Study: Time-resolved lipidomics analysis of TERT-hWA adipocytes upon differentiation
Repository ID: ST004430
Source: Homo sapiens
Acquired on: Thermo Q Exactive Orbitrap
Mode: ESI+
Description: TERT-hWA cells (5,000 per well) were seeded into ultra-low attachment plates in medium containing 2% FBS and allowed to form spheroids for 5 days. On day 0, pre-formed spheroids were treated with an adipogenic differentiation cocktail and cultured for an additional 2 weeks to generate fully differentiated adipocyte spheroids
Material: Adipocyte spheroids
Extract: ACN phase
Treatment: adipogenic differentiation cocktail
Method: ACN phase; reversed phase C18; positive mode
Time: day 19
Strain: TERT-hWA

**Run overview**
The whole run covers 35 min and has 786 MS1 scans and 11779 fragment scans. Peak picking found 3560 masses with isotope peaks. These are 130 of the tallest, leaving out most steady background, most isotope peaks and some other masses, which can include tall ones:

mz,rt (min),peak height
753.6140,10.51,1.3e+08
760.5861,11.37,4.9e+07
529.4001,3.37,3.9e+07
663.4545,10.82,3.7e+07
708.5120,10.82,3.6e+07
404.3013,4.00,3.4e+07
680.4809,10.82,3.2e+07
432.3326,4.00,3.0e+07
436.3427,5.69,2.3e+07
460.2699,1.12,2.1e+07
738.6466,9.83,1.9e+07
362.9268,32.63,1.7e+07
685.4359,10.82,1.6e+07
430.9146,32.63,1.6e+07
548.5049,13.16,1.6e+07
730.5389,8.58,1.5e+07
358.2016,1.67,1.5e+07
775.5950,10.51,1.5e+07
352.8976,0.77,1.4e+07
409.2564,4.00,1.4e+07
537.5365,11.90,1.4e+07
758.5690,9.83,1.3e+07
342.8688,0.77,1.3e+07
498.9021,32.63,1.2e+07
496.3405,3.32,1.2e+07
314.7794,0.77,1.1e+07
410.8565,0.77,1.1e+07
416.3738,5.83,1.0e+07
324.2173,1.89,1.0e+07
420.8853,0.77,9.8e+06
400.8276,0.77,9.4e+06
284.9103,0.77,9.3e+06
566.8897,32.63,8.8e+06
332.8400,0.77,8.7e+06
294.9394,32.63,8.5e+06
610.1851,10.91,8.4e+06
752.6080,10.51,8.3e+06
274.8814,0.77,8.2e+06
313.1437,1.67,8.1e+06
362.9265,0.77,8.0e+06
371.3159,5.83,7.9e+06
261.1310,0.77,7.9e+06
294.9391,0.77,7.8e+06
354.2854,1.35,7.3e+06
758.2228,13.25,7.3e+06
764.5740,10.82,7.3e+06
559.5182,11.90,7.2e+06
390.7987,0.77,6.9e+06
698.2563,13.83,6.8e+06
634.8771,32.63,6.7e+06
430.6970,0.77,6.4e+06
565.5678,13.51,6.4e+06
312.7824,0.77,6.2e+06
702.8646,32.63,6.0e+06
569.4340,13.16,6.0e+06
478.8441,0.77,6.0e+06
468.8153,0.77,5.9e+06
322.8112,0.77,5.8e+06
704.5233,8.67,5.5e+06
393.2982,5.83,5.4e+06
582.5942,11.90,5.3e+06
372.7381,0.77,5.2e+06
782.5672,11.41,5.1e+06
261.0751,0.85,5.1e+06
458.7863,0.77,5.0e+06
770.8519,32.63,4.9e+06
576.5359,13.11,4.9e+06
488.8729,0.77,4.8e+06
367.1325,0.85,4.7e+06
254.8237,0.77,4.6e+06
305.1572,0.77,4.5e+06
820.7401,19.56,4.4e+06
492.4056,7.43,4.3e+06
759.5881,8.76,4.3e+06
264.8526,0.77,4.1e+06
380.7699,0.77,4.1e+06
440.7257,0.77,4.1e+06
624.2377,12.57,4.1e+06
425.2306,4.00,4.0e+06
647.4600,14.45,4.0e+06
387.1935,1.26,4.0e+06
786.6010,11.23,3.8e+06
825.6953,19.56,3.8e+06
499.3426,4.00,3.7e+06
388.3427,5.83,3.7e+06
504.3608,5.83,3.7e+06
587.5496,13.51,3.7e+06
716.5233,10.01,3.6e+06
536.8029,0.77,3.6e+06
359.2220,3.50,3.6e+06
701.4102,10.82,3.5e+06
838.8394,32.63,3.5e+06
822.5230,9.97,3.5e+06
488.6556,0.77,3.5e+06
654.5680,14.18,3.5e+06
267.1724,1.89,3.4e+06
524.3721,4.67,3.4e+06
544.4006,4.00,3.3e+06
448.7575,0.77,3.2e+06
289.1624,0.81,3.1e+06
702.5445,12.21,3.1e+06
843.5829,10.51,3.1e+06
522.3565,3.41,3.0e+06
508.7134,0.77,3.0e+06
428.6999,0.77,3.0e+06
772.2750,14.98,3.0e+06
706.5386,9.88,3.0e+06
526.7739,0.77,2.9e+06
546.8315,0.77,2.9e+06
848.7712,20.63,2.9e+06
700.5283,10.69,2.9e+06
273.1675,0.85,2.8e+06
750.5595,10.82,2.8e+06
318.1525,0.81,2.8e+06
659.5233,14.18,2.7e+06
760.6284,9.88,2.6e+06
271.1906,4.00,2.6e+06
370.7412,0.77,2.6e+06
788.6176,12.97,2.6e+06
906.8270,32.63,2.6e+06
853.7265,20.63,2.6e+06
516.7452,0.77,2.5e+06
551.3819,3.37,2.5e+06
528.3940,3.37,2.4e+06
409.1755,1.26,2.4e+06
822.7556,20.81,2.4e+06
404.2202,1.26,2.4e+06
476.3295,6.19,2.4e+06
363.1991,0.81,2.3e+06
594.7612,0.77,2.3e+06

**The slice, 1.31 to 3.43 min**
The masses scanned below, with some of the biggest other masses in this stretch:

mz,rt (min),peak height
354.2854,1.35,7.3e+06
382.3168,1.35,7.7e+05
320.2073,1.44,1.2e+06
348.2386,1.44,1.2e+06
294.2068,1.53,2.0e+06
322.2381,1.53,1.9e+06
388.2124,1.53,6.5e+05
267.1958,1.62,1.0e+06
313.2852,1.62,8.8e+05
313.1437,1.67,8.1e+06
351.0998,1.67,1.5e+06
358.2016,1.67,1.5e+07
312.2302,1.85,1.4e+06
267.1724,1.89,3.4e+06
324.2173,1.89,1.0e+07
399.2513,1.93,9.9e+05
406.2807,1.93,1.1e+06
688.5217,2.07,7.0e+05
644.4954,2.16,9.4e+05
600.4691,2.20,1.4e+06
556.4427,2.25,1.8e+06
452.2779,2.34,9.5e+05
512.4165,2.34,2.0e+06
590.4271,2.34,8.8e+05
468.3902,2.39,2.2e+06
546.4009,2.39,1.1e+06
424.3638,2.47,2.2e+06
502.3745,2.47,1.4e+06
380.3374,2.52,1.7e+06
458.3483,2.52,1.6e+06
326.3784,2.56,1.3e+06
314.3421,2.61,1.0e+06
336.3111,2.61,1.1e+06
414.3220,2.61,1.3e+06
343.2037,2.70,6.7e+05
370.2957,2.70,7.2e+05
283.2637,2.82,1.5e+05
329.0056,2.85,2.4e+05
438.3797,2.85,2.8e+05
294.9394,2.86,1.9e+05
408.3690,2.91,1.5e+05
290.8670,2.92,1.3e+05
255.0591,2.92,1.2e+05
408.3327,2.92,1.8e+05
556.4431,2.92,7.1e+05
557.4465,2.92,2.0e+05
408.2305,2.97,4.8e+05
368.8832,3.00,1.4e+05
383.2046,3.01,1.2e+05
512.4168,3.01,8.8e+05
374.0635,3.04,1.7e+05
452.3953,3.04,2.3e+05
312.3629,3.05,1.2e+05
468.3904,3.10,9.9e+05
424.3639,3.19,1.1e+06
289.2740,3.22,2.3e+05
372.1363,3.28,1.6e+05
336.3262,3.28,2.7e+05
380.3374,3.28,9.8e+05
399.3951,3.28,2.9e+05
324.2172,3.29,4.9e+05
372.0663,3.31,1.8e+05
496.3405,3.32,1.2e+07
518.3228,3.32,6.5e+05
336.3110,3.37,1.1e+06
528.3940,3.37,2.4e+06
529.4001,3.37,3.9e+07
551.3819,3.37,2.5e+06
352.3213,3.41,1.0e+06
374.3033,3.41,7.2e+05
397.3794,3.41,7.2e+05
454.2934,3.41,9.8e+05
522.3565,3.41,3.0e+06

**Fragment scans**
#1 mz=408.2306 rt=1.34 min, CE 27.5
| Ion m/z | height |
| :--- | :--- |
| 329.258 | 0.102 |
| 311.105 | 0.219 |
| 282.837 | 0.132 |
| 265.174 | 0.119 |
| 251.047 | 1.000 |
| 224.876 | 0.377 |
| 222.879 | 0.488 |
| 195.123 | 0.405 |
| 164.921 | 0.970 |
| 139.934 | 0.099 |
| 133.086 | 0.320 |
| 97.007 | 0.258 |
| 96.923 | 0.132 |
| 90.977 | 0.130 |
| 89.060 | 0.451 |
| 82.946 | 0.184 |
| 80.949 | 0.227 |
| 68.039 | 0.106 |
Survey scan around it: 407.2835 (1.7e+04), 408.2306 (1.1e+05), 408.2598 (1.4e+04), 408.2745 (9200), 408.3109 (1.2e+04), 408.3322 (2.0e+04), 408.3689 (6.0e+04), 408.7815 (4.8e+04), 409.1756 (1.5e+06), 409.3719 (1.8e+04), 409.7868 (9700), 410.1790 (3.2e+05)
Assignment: By mass alone: 133.086 C6H13O3+, 89.060 C4H9O2+. Commonly read as 133.086 (polyethylene glycol unit), 89.060 (polyethylene glycol unit), though other structures fit. Formula: undetermined. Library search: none. The spectrum may be mixed.

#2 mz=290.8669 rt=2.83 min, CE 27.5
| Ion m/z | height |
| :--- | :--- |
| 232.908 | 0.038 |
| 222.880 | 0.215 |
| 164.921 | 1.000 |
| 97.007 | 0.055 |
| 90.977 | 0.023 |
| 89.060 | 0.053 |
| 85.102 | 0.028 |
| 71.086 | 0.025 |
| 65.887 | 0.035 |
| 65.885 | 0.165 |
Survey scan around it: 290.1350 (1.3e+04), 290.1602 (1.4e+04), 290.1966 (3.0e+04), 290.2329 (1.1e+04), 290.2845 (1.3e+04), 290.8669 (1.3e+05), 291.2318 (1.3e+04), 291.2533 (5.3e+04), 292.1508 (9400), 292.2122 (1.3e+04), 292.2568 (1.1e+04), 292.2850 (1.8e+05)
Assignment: Reads as inorganic or metal-containing ion.

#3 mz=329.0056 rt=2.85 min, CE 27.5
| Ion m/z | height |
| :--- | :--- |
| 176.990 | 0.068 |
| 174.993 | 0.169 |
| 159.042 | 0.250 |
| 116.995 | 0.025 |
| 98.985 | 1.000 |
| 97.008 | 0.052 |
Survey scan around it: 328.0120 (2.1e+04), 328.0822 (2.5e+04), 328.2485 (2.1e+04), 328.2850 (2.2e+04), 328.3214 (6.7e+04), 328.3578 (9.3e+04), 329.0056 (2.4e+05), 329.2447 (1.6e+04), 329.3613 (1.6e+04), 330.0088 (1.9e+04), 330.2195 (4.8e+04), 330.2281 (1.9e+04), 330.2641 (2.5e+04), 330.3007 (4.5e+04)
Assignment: Tentative composition C9H19Cl3O4P+. What was isolated is the M+2 isotope of that ion.

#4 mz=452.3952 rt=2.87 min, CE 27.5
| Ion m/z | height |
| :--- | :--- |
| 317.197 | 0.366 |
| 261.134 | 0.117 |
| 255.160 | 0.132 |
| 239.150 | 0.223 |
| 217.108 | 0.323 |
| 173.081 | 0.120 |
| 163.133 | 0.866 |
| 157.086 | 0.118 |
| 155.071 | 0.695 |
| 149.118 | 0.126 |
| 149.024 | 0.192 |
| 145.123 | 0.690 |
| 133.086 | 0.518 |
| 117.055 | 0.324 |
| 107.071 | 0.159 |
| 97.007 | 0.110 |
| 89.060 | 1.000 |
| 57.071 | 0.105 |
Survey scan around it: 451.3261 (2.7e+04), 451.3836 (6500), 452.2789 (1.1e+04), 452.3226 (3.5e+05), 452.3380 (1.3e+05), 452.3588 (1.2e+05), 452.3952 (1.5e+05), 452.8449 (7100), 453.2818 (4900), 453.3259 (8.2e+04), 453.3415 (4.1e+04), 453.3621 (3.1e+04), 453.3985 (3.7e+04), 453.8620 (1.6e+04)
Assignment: Ion C24H54NO6+, likely [M+NH4]+ of C24H50O6; structure open. The spectrum may be mixed.
Candidates for C24H50O6 [M+NH4]+, with the chance of each: CCCCCCCCCCCCCCOCCOCCOCCOCCOCCO, p=0.19 | CCCCCCCCCCOCCOCCOCCOCCOCCOCCCC, p=0.09 | not listed, p=0.72
Peaks: 239.150 C10H23O6+ | 173.081 C8H13O4+ | 163.133 C8H19O3+ | 157.086 C8H13O3+ | 155.071 C8H11O3+ | 149.118 C7H17O3+ | 145.123 C8H17O2+ | 117.055 C5H9O3+ | 107.071 C4H11O3+ | 57.071 C4H9+

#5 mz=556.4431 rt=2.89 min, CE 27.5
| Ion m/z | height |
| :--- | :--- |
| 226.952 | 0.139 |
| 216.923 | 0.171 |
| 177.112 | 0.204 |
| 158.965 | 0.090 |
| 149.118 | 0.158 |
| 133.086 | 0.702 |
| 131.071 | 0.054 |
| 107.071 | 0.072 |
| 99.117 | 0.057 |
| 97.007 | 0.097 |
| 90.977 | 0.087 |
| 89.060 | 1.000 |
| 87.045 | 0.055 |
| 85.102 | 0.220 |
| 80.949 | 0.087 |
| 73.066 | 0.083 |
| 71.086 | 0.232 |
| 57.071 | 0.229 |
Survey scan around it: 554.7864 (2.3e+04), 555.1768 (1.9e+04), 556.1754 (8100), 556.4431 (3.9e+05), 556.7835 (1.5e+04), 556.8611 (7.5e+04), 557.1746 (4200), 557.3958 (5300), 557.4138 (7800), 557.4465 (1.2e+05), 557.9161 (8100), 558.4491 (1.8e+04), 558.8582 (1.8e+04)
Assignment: Likely Octaethylene glycol monododecyl ether, CCCCCCCCCCCCOCCOCCOCCOCCOCCOCCOCCOCCO or a close isomer (C28H58O9, [M+NH4]+).
Peaks: 177.112 C8H17O4+ | 149.118 C7H17O3+ | 133.086 C6H13O3+ | 131.071 C6H11O3+ | 107.071 C4H11O3+ | 99.117 C7H15+ | 89.060 C4H9O2+ | 87.045 C4H7O2+ | 85.102 C6H13+ | 73.066 C4H9O+ | 71.086 C5H11+ | 57.071 C4H9+

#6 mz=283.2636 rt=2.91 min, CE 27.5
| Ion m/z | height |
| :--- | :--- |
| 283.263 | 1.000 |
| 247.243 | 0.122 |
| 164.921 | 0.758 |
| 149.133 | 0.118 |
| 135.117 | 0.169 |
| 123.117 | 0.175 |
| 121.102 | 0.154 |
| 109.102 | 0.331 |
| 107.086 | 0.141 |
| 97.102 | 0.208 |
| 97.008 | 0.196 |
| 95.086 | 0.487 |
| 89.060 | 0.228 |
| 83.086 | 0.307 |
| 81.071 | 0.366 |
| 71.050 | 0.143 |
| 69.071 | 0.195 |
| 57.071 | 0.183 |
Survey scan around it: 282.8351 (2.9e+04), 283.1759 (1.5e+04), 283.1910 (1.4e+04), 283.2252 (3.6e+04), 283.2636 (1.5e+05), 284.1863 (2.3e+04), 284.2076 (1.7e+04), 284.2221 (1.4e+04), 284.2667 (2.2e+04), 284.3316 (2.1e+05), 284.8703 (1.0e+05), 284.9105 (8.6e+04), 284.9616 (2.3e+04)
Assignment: Ion C18H35O2+, likely [M+H]+ of C18H34O2; structure open.
Peaks: 283.263 C18H35O2+ precursor | 247.243 C18H31+ (2 H2O lost) | 149.133 C11H17+ | 135.117 C10H15+ | 123.117 C9H15+ | 121.102 C9H13+ | 109.102 C8H13+ | 107.086 C8H11+ | 97.102 C7H13+ | 95.086 C7H11+ | 83.086 C6H11+ | 81.071 C6H9+ | 71.050 C4H7O+ | 69.071 C5H9+ | 57.071 C4H9+

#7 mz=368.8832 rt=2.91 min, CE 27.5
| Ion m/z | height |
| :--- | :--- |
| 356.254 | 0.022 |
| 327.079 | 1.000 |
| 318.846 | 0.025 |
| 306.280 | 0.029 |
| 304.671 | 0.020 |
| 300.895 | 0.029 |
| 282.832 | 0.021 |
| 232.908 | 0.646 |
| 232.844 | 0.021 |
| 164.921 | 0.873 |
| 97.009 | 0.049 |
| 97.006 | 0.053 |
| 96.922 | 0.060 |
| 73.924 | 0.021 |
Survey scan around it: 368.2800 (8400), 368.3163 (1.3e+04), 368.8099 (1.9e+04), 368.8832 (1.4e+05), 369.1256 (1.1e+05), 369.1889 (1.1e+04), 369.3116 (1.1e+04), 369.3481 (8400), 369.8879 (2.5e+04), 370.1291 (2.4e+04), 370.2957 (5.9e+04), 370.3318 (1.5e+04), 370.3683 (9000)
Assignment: Reads as inorganic or metal-containing ion. The spectrum may be mixed.

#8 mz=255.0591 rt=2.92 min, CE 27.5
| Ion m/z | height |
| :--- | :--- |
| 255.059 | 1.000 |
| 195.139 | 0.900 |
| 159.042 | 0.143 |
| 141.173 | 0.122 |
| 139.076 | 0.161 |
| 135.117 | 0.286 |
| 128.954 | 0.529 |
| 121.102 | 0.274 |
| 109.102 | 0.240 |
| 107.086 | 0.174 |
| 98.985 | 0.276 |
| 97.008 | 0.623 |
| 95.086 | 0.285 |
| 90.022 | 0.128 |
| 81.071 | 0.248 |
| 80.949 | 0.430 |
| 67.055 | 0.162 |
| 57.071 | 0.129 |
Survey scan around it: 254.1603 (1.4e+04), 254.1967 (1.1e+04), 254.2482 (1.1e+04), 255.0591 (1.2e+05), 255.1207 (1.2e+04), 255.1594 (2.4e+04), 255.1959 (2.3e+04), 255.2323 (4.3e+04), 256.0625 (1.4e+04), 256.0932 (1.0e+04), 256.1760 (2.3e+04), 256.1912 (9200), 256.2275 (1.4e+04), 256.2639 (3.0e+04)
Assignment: Formula: undetermined. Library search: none. The spectrum may be mixed.

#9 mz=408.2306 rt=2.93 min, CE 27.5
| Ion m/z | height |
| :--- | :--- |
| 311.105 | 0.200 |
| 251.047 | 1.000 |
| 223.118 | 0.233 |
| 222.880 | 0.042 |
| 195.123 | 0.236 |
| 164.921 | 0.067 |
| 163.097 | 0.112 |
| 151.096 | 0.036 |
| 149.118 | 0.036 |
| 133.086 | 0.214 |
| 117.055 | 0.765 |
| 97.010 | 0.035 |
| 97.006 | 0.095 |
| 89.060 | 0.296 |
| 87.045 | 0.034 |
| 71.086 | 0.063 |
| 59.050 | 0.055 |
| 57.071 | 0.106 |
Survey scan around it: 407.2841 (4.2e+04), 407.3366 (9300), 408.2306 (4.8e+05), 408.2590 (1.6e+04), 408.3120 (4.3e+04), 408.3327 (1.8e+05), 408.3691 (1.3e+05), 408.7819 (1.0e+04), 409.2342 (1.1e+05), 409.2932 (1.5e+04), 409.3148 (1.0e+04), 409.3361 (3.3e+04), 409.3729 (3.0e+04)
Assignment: By mass alone: 163.097 C7H15O4+, 133.086 C6H13O3+, 117.055 C5H9O3+, 89.060 C4H9O2+. Commonly read as 133.086 (polyethylene glycol unit), 89.060 (polyethylene glycol unit), though other structures fit. Formula: undetermined. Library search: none.

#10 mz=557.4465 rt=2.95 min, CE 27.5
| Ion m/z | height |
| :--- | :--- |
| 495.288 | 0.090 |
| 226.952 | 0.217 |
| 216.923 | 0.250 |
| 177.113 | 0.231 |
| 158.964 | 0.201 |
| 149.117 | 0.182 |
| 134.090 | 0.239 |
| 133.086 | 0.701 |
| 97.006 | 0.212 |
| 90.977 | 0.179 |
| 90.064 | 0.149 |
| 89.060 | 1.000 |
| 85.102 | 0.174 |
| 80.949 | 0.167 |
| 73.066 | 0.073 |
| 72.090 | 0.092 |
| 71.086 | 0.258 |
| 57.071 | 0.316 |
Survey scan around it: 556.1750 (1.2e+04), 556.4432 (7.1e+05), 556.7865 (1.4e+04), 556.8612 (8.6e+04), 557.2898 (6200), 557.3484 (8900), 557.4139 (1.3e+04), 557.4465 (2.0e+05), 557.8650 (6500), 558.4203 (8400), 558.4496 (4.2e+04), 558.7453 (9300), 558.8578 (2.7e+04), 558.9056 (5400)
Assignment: Tentatively Octaethylene glycol monododecyl ether, CCCCCCCCCCCCOCCOCCOCCOCCOCCOCCOCCOCCO or a related isomer (C28H58O9, [M+NH4]+). Likely class: Organooxygen compounds. What was isolated is the M+1 isotope of that ion.

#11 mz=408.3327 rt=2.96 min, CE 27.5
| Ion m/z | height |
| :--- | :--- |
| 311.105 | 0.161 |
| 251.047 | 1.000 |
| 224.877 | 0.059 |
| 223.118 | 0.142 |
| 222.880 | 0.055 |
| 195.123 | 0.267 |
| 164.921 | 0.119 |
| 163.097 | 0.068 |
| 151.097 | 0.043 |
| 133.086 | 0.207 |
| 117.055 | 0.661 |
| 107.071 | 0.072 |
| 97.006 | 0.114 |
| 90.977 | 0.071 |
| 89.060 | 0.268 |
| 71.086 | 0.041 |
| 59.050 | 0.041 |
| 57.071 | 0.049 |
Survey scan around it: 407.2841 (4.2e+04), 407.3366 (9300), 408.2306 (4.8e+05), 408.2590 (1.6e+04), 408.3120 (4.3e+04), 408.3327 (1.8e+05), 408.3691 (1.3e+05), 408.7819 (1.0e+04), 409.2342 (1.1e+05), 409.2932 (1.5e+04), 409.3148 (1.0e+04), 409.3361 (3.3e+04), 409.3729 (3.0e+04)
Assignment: Ion C21H46NO6+, likely [M+NH4]+ of C21H42O6; structure open. Likely class: Carboxylic acids and derivatives. The spectrum may be mixed.
Candidates for C21H42O6 [M+NH4]+, with the chance of each: methyl 2-[2-[2-(2-dodecoxyethoxy)ethoxy]ethoxy]acetate, CCCCCCCCCCCCOCCOCCOCCOCC(=O)OC, p=0.43 | not listed, p=0.57
Peaks: 223.118 C9H19O6+ | 195.123 C8H19O5+ | 163.097 C7H15O4+ | 151.097 C6H15O4+ | 117.055 C5H9O3+ | 107.071 C4H11O3+ | 71.086 C5H11+ | 59.050 C3H7O+ | 57.071 C4H9+

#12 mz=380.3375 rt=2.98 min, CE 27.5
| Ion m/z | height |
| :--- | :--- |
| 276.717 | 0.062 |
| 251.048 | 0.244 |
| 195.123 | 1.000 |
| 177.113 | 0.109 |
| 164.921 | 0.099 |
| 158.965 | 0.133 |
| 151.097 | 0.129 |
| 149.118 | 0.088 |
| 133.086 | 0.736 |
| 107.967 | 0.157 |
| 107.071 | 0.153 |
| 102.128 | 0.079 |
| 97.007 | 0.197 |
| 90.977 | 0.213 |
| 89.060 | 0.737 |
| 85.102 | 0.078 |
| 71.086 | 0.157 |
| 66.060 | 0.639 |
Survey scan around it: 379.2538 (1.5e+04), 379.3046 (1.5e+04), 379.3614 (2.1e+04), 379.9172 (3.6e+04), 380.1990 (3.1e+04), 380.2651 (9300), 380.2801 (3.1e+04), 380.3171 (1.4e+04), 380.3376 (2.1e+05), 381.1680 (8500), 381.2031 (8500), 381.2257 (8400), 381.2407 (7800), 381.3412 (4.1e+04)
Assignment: Tentatively 3,6,9,12-Tetraoxatetracosan-1-ol, CCCCCCCCCCCCOCCOCCOCCOCCO or a related isomer (C20H42O5, [M+NH4]+). Likely class: Organooxygen compounds.
Peaks: 195.123 C8H19O5+ | 151.097 C6H15O4+ | 149.118 C7H17O3+ | 107.071 C4H11O3+ | 85.102 C6H13+ | 71.086 C5H11+

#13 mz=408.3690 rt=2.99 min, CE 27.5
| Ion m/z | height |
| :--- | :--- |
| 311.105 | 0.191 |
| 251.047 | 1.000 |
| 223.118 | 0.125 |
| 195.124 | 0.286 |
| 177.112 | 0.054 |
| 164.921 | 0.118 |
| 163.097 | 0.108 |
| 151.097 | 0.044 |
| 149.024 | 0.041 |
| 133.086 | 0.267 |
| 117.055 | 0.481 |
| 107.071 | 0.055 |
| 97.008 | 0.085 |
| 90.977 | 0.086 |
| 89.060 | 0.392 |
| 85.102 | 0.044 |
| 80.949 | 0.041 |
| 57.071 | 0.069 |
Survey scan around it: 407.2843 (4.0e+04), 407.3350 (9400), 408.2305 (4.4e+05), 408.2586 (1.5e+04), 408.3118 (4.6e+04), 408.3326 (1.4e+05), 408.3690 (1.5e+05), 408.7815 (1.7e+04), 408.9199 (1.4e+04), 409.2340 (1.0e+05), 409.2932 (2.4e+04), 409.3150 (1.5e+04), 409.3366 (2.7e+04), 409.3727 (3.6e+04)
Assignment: Tentative composition C22H50NO5+. The call may need more than this one scan. The spectrum may be mixed.
Candidates for C22H46O5 [M+NH4]+, with the chance of each: 2-[2-[2-(2-tetradecoxyethoxy)ethoxy]ethoxy]ethanol, CCCCCCCCCCCCCCOCCOCCOCCOCCO, p=0.19 | not listed, p=0.81
Peaks: 195.124 C8H19O5+ | 163.097 C7H15O4+ | 151.097 C6H15O4+ | 117.055 C5H9O3+ | 107.071 C4H11O3+ | 85.102 C6H13+ | 57.071 C4H9+

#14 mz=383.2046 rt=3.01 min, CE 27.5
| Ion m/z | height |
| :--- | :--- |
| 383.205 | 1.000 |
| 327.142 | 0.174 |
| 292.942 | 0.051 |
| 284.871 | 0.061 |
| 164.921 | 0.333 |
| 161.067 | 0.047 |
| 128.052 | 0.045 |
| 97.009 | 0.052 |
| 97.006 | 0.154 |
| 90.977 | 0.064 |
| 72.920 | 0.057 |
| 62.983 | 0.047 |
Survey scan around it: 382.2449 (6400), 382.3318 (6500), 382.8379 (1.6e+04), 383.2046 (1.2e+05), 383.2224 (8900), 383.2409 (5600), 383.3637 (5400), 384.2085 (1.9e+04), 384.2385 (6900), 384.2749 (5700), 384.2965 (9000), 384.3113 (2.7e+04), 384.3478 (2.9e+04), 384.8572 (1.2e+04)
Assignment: Tentative composition C18H32NaO7+. This scan alone may not settle the call.

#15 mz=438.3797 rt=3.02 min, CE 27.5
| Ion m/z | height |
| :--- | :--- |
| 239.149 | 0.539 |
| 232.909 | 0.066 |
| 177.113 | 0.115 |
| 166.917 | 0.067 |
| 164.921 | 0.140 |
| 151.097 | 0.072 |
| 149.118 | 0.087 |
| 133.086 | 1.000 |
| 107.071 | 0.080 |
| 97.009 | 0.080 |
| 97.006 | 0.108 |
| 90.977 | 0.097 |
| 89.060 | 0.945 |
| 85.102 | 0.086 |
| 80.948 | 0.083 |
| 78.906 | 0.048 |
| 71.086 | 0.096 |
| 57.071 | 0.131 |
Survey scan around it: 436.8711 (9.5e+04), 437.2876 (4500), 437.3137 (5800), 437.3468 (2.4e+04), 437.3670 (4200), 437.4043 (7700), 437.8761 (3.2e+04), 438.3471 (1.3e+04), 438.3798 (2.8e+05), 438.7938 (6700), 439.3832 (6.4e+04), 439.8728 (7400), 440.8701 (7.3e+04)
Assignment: Ion C23H52NO6+, likely [M+NH4]+ of C23H48O6; structure open. Likely class: Organooxygen compounds.
Candidates for C23H48O6 [M+NH4]+, with the chance of each: 2-[2-[2-[2-(2-tridecoxyethoxy)ethoxy]ethoxy]ethoxy]ethanol, CCCCCCCCCCCCCOCCOCCOCCOCCOCCO, p=0.15 | CCCCCCCCCCCC(C)OCCOCCOCCOCCOCCO (in silico), p=0.08 | not listed, p=0.77
Peaks: 239.149 C10H23O6+ | 151.097 C6H15O4+ | 149.118 C7H17O3+ | 107.071 C4H11O3+ | 85.102 C6H13+ | 71.086 C5H11+ | 57.071 C4H9+

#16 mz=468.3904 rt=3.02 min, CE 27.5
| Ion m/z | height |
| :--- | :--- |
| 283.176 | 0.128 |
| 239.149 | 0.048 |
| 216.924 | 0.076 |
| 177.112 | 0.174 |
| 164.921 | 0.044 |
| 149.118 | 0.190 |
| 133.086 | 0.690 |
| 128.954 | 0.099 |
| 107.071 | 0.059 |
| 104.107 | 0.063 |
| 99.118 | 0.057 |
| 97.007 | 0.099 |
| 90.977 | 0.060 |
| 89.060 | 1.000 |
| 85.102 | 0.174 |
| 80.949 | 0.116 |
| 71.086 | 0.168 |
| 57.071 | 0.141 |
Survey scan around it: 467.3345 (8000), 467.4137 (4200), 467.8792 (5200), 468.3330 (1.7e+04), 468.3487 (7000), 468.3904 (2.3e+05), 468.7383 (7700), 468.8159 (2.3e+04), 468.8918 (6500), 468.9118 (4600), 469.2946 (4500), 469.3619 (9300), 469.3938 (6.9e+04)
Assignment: Tentatively Hexaethylene glycol monododecyl ether, CCCCCCCCCCCCOCCOCCOCCOCCOCCOCCO or a related isomer (C24H50O7, [M+NH4]+).
Candidates for C24H50O7 [M+NH4]+, with the chance of each: Hexaethylene glycol monododecyl ether, CCCCCCCCCCCCOCCOCCOCCOCCOCCOCCO, p=0.41 | CCCCCCCCCCC(C)OCCOCCOCCOCCOCCOCCO (in silico), p=0.03 | not listed, p=0.56
Peaks: 283.176 C12H27O7+ | 239.149 C10H23O6+ | 149.118 C7H17O3+ | 107.071 C4H11O3+ | 99.118 C7H15+ | 85.102 C6H13+ | 71.086 C5H11+ | 57.071 C4H9+

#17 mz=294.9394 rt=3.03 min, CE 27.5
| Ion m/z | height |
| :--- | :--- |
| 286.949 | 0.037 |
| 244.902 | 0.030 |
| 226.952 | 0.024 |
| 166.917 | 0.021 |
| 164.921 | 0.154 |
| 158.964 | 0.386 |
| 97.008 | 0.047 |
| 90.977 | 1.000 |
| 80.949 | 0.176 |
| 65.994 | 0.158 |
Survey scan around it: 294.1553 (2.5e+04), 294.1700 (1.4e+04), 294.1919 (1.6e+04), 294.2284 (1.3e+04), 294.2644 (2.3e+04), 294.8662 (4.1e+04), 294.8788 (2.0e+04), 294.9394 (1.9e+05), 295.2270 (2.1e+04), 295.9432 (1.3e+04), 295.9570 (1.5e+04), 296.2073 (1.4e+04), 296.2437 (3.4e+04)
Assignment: Reads as salt cluster ion.

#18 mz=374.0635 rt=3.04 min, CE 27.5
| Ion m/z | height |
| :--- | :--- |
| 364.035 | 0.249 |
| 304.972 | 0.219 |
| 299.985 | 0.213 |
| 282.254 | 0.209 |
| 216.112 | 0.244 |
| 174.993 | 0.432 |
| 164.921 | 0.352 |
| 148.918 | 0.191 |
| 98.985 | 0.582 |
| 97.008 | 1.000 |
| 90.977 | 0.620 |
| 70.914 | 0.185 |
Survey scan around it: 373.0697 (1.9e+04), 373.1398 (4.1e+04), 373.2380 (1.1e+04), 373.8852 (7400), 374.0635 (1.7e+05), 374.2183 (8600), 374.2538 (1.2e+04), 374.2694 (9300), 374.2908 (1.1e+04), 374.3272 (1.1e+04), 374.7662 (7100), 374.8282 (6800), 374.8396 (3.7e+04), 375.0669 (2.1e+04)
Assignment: Reads as inorganic or metal-containing ion. This scan alone may not settle the call.

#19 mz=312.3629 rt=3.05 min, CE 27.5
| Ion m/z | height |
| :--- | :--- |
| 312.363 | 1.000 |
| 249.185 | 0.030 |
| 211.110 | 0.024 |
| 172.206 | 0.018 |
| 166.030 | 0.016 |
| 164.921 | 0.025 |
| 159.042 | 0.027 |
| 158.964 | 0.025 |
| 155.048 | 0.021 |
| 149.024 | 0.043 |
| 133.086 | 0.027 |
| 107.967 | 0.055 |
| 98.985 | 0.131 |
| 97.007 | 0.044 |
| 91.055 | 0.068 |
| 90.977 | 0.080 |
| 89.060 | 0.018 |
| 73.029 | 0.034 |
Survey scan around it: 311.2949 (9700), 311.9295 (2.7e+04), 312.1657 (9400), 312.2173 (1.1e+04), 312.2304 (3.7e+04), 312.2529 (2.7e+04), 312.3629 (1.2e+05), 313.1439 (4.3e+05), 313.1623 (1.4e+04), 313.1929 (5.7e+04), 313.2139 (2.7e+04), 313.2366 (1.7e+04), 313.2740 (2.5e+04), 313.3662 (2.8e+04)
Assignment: By mass alone: 172.206 C11H26N+, 91.055 C7H7+, 89.060 C4H9O2+. Commonly read as 91.055 (benzyl or tropylium), though other structures fit. Formula: undetermined. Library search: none. The spectrum may be mixed.

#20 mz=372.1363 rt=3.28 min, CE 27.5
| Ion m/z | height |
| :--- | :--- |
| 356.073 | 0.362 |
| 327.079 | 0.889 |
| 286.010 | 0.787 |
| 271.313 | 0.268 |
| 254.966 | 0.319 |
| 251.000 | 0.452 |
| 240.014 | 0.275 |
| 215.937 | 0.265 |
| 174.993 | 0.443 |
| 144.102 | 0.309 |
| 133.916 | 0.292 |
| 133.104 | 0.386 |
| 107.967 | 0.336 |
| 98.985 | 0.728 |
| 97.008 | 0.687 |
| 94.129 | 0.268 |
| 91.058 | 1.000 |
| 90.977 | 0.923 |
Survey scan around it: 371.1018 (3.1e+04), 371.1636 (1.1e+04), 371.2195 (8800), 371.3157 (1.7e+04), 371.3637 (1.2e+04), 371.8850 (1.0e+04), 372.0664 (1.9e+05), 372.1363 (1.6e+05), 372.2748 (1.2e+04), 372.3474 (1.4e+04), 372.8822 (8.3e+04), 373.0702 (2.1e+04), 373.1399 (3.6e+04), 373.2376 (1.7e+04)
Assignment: Losses from the precursor: C2H7N to 327.079. By mass alone: 144.102 C7H14NO2+. Formula: undetermined. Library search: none. The spectrum may be mixed.

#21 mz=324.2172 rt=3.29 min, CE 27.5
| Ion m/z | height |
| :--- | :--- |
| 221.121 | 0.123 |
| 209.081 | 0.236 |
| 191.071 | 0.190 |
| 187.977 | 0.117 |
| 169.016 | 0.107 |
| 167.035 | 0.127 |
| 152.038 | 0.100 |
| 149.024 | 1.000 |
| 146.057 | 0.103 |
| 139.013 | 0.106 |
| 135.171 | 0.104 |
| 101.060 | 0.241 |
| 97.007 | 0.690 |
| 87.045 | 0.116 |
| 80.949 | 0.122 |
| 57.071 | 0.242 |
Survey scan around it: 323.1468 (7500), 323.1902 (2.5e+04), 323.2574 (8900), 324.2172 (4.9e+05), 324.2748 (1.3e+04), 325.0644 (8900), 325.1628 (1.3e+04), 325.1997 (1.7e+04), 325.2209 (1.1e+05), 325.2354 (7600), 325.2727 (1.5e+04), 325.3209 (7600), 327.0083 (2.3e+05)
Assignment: Ion C18H30NO4+, likely [M+NH4]+ of C18H26O4; structure open. Likely class: Benzene and substituted derivatives.
Peaks: 209.081 C11H13O4+ | 167.035 C8H7O4+ | 149.024 C8H5O3+ | 101.060 C5H9O2+ | 87.045 C4H7O2+ | 57.071 C4H9+

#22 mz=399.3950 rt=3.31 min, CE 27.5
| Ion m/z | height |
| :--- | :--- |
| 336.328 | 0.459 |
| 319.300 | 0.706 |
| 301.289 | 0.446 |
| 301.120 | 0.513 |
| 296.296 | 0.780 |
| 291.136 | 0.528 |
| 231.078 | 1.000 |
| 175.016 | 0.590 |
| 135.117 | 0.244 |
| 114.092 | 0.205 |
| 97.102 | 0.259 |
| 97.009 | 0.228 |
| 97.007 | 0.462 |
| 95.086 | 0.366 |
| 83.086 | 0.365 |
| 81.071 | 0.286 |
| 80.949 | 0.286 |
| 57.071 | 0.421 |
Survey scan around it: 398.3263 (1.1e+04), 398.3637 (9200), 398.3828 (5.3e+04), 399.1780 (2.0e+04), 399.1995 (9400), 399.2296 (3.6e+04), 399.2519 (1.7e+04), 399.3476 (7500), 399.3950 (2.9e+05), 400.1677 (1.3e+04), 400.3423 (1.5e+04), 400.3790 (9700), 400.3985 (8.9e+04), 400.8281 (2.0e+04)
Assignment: By mass alone: 135.117 C10H15+, 114.092 C6H12NO+, 97.102 C7H13+, 95.086 C7H11+, 83.086 C6H11+. Formula: undetermined. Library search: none.

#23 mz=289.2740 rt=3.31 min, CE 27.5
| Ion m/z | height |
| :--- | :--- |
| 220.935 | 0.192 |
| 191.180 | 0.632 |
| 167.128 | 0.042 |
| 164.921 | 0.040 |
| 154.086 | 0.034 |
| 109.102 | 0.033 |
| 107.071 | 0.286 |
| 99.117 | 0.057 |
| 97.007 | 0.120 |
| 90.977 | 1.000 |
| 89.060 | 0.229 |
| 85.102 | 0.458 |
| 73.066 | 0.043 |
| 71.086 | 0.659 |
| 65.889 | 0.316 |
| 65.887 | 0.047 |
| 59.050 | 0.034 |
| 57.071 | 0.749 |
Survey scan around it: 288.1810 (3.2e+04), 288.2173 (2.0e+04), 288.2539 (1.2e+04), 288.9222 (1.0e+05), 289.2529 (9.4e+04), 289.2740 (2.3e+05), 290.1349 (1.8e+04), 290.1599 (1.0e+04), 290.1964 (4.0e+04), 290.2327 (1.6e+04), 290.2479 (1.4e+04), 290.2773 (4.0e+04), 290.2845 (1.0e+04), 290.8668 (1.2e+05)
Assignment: Ion C17H37O3+, likely [M+H]+ of C17H36O3; structure open. Likely class: Organooxygen compounds.
Peaks: 191.180 C14H23+ | 107.071 C4H11O3+ | 99.117 C7H15+ | 85.102 C6H13+ | 73.066 C4H9O+ | 71.086 C5H11+ | 57.071 C4H9+

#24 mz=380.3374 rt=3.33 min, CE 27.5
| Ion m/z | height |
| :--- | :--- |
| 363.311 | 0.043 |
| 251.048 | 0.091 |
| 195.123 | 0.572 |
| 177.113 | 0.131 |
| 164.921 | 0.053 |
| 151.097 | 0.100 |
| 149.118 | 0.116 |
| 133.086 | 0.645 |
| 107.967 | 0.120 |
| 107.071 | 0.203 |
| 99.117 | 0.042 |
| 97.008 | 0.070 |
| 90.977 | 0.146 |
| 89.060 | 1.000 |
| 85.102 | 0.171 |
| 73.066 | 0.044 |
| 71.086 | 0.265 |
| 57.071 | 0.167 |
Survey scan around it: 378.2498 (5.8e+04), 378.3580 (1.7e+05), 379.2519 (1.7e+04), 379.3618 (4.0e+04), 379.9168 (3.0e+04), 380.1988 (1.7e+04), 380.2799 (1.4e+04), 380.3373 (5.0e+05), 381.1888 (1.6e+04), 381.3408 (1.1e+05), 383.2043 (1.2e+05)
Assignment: Likely 3,6,9,12-Tetraoxatetracosan-1-ol, CCCCCCCCCCCCOCCOCCOCCOCCO or a close isomer (C20H42O5, [M+NH4]+). Likely class: Organooxygen compounds.
Peaks: 363.311 C20H43O5+ (NH3 lost) | 195.123 C8H19O5+ | 151.097 C6H15O4+ | 149.118 C7H17O3+ | 107.071 C4H11O3+ | 99.117 C7H15+ | 85.102 C6H13+ | 73.066 C4H9O+ | 71.086 C5H11+ | 57.071 C4H9+

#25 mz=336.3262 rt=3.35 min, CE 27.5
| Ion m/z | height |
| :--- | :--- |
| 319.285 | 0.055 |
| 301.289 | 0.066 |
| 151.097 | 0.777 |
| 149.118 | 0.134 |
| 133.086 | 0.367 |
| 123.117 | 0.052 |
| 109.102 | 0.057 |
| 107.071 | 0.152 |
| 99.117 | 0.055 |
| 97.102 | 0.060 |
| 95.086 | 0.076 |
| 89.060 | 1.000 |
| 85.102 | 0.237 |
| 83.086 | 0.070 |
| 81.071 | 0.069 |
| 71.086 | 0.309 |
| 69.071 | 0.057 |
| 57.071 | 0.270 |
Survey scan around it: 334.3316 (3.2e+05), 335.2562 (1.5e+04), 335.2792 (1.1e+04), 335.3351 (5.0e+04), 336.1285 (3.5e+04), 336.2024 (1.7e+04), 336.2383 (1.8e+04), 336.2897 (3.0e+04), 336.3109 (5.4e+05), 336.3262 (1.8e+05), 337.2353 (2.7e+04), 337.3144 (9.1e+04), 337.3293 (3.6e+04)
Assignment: By mass alone: 133.086 C6H13O3+, 123.117 C9H15+, 109.102 C8H13+, 107.071 C4H11O3+, 99.117 C7H15+, 97.102 C7H13+, 95.086 C7H11+, 89.060 C4H9O2+, 85.102 C6H13+, 83.086 C6H11+. Commonly read as 133.086 (polyethylene glycol unit), 89.060 (polyethylene glycol unit), though other structures fit. Formula: undetermined. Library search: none. The spectrum may be mixed.

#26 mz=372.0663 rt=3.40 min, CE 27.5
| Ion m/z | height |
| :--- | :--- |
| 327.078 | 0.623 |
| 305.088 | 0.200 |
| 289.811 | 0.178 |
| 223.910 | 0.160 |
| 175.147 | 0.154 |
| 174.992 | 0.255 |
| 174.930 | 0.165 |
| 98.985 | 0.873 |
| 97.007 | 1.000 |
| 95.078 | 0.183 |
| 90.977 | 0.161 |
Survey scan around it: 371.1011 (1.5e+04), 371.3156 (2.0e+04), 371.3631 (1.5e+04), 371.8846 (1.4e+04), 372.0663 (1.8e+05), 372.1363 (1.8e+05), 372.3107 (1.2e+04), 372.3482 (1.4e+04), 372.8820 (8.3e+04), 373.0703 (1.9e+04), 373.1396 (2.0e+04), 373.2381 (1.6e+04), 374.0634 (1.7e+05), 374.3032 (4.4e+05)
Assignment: Reads as inorganic or metal-containing ion. This scan alone may not settle the call. The spectrum may be mixed.

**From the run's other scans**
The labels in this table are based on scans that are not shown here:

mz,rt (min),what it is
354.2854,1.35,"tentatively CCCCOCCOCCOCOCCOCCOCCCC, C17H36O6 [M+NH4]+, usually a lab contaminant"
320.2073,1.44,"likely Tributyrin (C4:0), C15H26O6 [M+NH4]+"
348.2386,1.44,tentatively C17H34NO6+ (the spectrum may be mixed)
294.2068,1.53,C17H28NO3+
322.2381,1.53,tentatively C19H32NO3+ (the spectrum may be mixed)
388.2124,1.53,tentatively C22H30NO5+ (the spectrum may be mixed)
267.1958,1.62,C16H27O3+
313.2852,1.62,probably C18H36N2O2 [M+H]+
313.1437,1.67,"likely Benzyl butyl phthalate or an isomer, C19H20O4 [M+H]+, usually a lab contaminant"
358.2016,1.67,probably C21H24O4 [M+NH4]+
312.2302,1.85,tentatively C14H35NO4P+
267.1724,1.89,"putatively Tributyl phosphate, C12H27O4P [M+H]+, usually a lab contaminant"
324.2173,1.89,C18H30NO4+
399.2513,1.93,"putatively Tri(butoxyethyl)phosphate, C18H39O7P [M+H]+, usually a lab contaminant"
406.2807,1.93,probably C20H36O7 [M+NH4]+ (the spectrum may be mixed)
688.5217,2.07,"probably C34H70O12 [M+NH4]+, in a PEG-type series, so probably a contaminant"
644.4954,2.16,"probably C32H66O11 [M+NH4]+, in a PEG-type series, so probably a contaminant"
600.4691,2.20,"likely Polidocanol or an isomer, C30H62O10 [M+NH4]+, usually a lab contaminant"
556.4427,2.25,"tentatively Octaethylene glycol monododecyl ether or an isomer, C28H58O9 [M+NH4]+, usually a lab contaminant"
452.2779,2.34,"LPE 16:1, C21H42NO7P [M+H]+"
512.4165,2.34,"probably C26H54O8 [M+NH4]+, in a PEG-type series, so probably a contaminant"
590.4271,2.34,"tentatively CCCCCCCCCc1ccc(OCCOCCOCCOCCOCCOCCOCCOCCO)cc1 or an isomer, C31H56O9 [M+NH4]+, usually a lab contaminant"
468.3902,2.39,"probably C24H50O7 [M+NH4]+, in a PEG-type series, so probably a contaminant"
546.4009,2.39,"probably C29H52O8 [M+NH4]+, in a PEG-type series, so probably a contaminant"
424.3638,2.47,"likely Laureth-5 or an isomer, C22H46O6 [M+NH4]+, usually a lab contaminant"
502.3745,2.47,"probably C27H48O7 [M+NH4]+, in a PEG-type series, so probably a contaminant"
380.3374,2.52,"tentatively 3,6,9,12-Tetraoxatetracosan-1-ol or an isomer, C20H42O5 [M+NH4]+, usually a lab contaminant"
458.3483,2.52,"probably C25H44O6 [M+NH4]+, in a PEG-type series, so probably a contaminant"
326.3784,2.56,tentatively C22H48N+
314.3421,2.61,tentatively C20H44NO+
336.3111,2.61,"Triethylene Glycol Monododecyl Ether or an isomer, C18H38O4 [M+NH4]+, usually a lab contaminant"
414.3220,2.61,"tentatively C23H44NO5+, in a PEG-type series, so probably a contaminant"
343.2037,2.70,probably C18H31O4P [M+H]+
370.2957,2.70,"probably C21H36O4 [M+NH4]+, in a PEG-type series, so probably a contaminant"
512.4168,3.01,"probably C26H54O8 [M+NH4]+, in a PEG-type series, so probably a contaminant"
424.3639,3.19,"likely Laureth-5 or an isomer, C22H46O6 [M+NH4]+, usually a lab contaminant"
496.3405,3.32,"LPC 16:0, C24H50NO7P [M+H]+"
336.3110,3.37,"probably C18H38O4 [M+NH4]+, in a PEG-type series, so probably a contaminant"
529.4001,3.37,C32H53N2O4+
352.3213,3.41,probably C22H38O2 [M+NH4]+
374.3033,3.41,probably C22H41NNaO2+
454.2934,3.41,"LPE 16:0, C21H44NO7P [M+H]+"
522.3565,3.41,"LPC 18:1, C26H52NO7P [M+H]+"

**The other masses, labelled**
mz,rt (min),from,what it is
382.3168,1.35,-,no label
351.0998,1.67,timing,"probably [M+K]+ of the molecule that gives 313.1437 (likely Benzyl butyl phthalate or an isomer), usually a lab contaminant"
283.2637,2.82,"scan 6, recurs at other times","probably C18H34O2 [M+H]+ (perhaps background, or a peak's tail)"
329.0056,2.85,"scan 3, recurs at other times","perhaps an isotope peak of C9H19Cl3O4P+ (perhaps background, or a peak's tail)"
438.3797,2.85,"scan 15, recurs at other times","probably C23H48O6 [M+NH4]+ (perhaps background, or a peak's tail)"
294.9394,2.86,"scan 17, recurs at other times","probably a salt cluster ion (perhaps background, or a peak's tail)"
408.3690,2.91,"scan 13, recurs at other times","tentatively C22H50NO5+ (the spectrum may be mixed) (perhaps background, or a peak's tail)"
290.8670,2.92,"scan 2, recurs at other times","probably an inorganic or metal-containing ion (perhaps background, or a peak's tail)"
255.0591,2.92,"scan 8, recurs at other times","no label (perhaps background, or a peak's tail)"
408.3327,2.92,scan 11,"probably C21H42O6 [M+NH4]+ (the spectrum may be mixed), in a PEG-type series, so probably a contaminant"
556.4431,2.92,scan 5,"likely Octaethylene glycol monododecyl ether or an isomer, C28H58O9 [M+NH4]+, usually a lab contaminant"
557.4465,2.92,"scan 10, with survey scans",probably an isotope peak of 556.4431
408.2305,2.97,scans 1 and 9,no label
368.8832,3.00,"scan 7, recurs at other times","probably an inorganic or metal-containing ion (perhaps background, or a peak's tail)"
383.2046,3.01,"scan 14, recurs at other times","tentatively C18H32NaO7+ (perhaps background, or a peak's tail)"
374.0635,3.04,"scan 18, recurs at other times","probably an inorganic or metal-containing ion (perhaps background, or a peak's tail)"
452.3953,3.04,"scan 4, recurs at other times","probably C24H50O6 [M+NH4]+ (the spectrum may be mixed) (perhaps background, or a peak's tail)"
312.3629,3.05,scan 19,no label
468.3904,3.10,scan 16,"tentatively Hexaethylene glycol monododecyl ether or an isomer, C24H50O7 [M+NH4]+, usually a lab contaminant"
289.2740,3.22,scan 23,probably C17H36O3 [M+H]+
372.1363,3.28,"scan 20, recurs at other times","no label (perhaps background, or a peak's tail)"
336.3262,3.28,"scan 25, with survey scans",probably an isotope peak of 334.3318
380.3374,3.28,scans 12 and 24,"likely 3,6,9,12-Tetraoxatetracosan-1-ol or an isomer, C20H42O5 [M+NH4]+, usually a lab contaminant"
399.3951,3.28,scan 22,no label
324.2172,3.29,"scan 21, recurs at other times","probably C18H26O4 [M+NH4]+ (perhaps background, or a peak's tail)"
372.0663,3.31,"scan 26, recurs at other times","probably an inorganic or metal-containing ion (perhaps background, or a peak's tail)"
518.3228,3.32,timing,probably [M+Na]+ of the molecule that gives 496.3405 (LPC 16:0)
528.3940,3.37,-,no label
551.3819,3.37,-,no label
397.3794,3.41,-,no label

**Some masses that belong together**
- At 1.67 min, 2 masses probably come from one molecule, likely Benzyl butyl phthalate or an isomer (C19H20O4), usually a lab contaminant: 313.1437 [M+H]+ and 351.0998 [M+K]+.
- At 3.32 min, 2 masses probably come from one molecule, LPC 16:0 (C24H50NO7P): 496.3405 [M+H]+ and 518.3228 [M+Na]+.